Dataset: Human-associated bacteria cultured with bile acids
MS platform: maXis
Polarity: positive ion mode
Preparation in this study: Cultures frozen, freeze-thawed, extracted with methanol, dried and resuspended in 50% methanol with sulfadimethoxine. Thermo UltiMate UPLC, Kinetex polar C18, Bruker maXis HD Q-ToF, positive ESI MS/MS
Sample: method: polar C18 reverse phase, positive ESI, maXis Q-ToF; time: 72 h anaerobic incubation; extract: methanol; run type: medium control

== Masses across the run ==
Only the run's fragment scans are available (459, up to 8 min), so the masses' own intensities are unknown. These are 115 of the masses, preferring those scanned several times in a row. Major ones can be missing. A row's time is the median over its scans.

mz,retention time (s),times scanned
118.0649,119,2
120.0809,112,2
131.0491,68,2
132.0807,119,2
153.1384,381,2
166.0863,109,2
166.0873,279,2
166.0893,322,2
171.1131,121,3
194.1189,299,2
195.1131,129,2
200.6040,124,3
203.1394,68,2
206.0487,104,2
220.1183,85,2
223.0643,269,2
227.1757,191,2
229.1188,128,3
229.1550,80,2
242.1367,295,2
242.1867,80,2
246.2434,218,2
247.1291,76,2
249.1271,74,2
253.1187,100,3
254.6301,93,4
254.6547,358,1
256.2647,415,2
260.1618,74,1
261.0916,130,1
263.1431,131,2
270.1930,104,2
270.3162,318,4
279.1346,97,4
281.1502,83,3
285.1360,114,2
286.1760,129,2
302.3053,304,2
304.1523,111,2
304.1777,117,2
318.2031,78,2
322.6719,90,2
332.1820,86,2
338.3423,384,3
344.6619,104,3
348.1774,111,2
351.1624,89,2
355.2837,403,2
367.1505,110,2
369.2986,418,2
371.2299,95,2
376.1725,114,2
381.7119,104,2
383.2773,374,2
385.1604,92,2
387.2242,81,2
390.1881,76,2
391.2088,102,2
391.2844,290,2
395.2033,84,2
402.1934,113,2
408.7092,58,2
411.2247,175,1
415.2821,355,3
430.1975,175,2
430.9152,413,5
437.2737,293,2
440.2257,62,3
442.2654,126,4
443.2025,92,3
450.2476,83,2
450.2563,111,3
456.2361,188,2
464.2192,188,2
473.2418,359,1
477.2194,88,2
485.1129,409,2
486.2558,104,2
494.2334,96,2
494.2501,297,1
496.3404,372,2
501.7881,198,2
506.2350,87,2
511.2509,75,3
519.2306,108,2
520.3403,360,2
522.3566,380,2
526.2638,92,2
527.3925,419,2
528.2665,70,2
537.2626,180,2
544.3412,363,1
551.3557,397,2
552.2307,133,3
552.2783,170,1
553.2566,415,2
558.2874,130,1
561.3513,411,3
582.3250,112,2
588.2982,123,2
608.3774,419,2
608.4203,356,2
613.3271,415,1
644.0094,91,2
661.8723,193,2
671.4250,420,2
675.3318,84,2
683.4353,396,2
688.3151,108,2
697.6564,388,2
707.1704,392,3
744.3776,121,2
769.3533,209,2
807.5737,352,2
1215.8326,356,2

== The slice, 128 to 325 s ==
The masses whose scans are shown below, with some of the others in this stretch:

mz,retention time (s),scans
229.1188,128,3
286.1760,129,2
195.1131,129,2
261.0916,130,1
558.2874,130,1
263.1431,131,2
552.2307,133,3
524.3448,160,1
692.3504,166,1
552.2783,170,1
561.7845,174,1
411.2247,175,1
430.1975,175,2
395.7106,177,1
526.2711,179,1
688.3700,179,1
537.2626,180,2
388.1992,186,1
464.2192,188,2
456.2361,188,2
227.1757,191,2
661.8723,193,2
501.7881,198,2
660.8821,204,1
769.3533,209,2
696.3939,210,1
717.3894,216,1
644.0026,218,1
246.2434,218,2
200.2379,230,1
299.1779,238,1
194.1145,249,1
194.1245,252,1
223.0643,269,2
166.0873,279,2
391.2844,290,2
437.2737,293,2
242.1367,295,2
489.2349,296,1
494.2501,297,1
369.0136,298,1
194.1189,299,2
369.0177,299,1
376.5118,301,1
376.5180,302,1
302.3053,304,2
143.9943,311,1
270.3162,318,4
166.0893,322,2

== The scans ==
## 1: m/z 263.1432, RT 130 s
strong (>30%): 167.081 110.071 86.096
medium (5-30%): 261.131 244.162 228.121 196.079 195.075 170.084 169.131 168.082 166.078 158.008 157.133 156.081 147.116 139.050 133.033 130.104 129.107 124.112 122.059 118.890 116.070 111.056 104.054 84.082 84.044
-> Likely formula C11H22N2O3S ([M+H]+, ion C11H23N2O3S+). This scan alone may not settle the call.
Fragment ions:
  84.044 C4H6NO+
  86.096 C5H12N+
  111.056 C5H7N2O+
  116.070 C5H10NO2+
  122.059 C7H8NO+
  124.112 C8H14N+
  133.033 C5H9O2S+
  139.050 C6H7N2O2+
  157.133 C8H17N2O+
  167.081 C8H11N2O2+
  196.079 C10H14NOS+

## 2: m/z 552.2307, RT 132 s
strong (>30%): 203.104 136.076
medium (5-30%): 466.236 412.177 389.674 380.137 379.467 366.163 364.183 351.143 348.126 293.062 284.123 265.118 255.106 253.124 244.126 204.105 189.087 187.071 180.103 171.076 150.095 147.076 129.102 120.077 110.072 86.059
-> Likely formula C24H33N5O10 ([M+H]+, ion C24H34N5O10+). Class: Polypeptides. This scan alone may not settle the call.
Structure candidates for C24H33N5O10 [M+H]+, most likely first:
  0.49 CC(NC(=O)C(N)CC(=O)O)C(=O)NC(Cc1ccc(O)cc1)C(=O)N1CCCC1C(=O)NC(CO)C(=O)O
  0.51 other
Fragment ions:
  110.072 C5H8N3+
  120.077 C3H10N3O2+
  129.102 C6H13N2O+
  136.076 C8H10NO+
  147.076 C5H11N2O3+
  171.076 C7H11N2O3+
  187.071 C7H11N2O4+
  189.087 C7H13N2O4+
  244.126 C5H18N5O6+
  253.124 C17H17O2+
  265.118 C13H17N2O4+
  284.123 C12H18N3O5+
  293.062 C9H13N2O9+
  351.143 C18H23O7+
  364.183 C13H26N5O7+

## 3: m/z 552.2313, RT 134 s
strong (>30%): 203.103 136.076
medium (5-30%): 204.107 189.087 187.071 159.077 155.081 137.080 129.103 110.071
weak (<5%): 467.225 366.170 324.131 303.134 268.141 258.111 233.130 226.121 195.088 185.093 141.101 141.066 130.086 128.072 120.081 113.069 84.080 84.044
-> [M+H]+ of C24H33N5O10; a weak lead is CC(NC(=O)C(N)CC(=O)O)C(=O)NC(Cc1ccc(O)cc1)C(=O)N1CCCC1C(=O)NC(CO)C(=O)O or something close to it.
Fragment ions:
  110.071 C5H8N3+
  129.103 C6H13N2O+
  136.076 C8H10NO+
  155.081 C7H11N2O2+
  159.077 C6H11N2O3+
  187.071 C7H11N2O4+
  189.087 C7H13N2O4+
  203.103 C8H15N2O4+
  324.131 C13H18N5O5+
  366.170 C22H24NO4+

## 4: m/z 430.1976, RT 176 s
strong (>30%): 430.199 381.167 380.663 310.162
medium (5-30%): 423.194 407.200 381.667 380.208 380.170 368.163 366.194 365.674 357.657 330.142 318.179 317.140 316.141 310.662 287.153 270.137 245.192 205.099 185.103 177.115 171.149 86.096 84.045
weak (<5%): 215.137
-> Small ions: 86.096 C5H12N+, 84.045 C4H6NO+.

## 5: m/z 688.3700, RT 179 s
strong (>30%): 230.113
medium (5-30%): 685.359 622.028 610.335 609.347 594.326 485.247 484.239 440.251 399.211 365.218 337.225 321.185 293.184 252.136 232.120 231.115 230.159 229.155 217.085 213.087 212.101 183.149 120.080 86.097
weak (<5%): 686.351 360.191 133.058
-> Small ions: 120.080 C8H10N+, 86.097 C5H12N+.

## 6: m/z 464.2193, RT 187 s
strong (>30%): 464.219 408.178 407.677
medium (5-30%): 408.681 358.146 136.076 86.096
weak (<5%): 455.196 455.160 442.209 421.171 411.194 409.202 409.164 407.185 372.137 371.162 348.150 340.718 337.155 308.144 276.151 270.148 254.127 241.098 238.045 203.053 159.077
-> Small ions: 136.076 C8H10NO+, 86.096 C5H12N+.

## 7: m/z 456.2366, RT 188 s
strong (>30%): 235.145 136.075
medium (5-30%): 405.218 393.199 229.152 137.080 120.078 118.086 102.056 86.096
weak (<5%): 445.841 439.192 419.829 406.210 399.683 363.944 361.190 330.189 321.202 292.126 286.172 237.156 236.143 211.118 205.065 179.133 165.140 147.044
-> Small ions: 118.086 C5H12NO2+, 86.096 C5H12N+.

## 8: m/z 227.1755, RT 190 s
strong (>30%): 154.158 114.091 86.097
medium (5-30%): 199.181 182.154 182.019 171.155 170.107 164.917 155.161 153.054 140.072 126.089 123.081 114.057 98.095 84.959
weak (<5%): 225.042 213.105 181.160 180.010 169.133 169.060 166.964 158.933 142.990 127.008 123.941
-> Likely formula C12H22N2O2 ([M+H]+, ion C12H23N2O2+). Class: Carboxylic acids and derivatives. This scan alone may not settle the call.
Structure candidates for C12H22N2O2 [M+H]+, most likely first:
  0.30 Cyclo(L-leucyl-leucyl), CC(C)CC1NC(=O)C(CC(C)C)NC1=O
  0.09 Cyclo-(Leu-Ile), CCC(C)C1N=C(O)C(CC(C)C)N=C1O
  0.05 cyclo(L-isoleucyl-isoleucyl), CCC(C)C1NC(=O)C(C(C)CC)NC1=O
  0.56 other
Fragment ions:
  86.097 C5H12N+
  114.091 C6H12NO+
  123.081 C8H11O+
  169.133 C9H17N2O+
  182.154 C11H20NO+
  199.181 C11H23N2O+

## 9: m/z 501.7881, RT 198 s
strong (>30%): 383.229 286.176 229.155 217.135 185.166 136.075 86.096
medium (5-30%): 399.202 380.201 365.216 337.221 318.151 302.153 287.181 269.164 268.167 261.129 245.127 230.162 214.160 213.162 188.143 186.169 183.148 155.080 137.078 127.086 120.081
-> Small ions: 120.081 C8H10N+, 86.096 C5H12N+.

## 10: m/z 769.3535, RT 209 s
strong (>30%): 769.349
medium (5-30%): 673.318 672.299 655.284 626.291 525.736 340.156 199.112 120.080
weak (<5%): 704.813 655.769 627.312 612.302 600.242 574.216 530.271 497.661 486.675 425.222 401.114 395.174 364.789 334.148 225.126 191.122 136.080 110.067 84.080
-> Likely formula C39H50N6O9 ([M+Na]+, ion C39H50N6NaO9+). This ion alone may not settle the call.
Fragment ions:
  84.080 C5H10N+
  120.080 C8H10N+
  199.112 C14H15O+
  225.126 C16H17O+
  673.318 C35H46N4NaO8+
  769.349 precursor

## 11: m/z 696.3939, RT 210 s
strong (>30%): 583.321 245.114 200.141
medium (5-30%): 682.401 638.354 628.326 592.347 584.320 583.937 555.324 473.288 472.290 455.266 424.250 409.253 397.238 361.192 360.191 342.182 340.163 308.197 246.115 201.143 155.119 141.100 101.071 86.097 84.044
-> Small ions: 101.071 C4H9N2O+, 84.044 C4H6NO+.

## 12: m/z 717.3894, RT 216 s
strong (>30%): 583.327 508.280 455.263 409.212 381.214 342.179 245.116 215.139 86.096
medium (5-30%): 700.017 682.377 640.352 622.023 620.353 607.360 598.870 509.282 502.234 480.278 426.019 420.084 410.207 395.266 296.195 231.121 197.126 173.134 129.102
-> Small ions: 86.096 C5H12N+.

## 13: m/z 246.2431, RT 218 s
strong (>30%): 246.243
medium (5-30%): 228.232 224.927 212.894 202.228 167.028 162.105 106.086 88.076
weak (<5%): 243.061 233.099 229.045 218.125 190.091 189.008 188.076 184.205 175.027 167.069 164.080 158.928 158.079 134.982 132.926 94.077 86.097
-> Composition C14H32NO2+; not identified further.

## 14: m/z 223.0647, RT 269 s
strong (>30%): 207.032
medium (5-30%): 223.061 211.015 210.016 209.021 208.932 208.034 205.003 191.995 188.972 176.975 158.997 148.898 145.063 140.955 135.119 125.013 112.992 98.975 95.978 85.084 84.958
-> Tentative composition C9H19S3+. This scan alone may not settle the call. Some main peaks are unassigned, so the spectrum may be mixed.

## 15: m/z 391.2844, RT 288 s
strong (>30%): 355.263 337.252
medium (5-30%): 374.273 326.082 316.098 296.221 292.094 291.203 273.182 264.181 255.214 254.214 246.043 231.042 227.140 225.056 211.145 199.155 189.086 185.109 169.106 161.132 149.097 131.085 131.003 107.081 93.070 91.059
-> Composition C24H39O4+; not identified further. Some main peaks are unassigned, so the spectrum may be mixed.

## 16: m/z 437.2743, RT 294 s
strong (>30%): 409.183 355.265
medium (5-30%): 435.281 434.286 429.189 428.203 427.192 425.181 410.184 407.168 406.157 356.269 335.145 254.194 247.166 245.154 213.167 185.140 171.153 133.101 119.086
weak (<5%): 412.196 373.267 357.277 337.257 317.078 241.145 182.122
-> Tentative composition C25H41O4S+. This scan alone may not settle the call.

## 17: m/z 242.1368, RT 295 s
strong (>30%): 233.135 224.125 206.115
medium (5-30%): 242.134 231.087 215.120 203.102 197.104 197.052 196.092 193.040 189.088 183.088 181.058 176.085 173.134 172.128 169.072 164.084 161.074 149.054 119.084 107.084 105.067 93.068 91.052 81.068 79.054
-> Precursor loses H2O to 224.125, 2 H2O to 206.115.

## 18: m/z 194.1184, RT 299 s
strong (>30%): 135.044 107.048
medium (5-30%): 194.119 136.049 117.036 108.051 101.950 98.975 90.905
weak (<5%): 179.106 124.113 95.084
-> Composition C11H16NO2+; not identified further. This scan alone may not settle the call.
Fragment ions:
  124.113 C8H14N+
  135.044 C8H7O2+
  194.119 precursor

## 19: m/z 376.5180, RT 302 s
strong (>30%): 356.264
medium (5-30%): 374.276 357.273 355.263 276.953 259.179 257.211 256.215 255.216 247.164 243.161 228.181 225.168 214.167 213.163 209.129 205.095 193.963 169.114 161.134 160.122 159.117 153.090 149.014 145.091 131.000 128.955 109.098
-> Small ions: 159.117 C12H15+.

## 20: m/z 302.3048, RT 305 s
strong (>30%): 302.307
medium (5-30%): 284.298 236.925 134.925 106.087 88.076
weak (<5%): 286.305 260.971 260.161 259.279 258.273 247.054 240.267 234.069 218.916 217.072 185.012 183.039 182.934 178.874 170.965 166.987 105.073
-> Tentative composition C18H40NO2+.

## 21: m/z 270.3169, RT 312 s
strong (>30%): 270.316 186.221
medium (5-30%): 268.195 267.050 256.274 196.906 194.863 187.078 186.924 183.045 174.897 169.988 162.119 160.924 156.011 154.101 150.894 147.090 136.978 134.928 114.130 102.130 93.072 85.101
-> Composition C18H40N+; not identified further. This scan alone may not settle the call.

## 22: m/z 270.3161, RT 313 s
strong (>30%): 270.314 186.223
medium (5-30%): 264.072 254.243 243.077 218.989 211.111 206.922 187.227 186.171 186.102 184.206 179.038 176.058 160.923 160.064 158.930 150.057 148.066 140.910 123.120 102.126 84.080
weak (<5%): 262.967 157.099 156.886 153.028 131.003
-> Tentative composition C18H40N+.

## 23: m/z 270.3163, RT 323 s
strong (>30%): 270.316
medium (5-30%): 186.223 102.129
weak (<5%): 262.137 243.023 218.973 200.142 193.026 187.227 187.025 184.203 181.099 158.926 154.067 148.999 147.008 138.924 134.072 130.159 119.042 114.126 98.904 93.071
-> Composition C18H40N+; not identified further. This scan alone may not settle the call.

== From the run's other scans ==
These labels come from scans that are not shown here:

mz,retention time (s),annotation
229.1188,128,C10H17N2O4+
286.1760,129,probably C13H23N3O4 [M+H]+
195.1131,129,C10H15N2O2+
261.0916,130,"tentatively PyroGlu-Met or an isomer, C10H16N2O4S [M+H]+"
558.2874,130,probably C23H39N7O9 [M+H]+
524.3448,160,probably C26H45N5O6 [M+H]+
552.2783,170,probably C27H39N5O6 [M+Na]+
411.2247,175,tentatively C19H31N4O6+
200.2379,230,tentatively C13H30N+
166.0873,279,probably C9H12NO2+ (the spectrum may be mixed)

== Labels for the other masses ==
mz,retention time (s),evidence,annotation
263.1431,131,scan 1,probably C11H22N2O3S [M+H]+
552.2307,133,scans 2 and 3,"tentatively CC(NC(=O)C(N)CC(=O)O)C(=O)NC(Cc1ccc(O)cc1)C(=O)N1CCCC1C(=O)NC(CO)C(=O)O or an isomer, C24H33N5O10 [M+H]+"
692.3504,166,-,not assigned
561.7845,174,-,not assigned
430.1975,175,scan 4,not assigned
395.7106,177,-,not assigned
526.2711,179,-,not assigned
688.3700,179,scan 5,not assigned
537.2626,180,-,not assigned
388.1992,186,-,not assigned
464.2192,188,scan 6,not assigned
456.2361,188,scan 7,not assigned
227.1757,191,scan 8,probably C12H22N2O2 [M+H]+
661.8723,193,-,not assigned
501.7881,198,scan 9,not assigned
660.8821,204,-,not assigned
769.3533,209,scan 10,probably C39H50N6O9 [M+Na]+
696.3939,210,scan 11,not assigned
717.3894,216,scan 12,not assigned
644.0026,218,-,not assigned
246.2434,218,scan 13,probably C14H32NO2+
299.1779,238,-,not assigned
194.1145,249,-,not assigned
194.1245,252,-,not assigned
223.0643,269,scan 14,tentatively C9H19S3+ (the spectrum may be mixed)
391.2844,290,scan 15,probably C24H39O4+ (the spectrum may be mixed)
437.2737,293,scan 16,tentatively C25H41O4S+
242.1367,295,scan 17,not assigned
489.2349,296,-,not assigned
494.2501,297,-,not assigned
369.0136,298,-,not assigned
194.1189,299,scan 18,probably C11H16NO2+
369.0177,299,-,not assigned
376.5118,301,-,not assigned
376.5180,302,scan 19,not assigned
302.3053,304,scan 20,tentatively C18H40NO2+
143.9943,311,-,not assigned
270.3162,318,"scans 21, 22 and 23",probably C18H40N+
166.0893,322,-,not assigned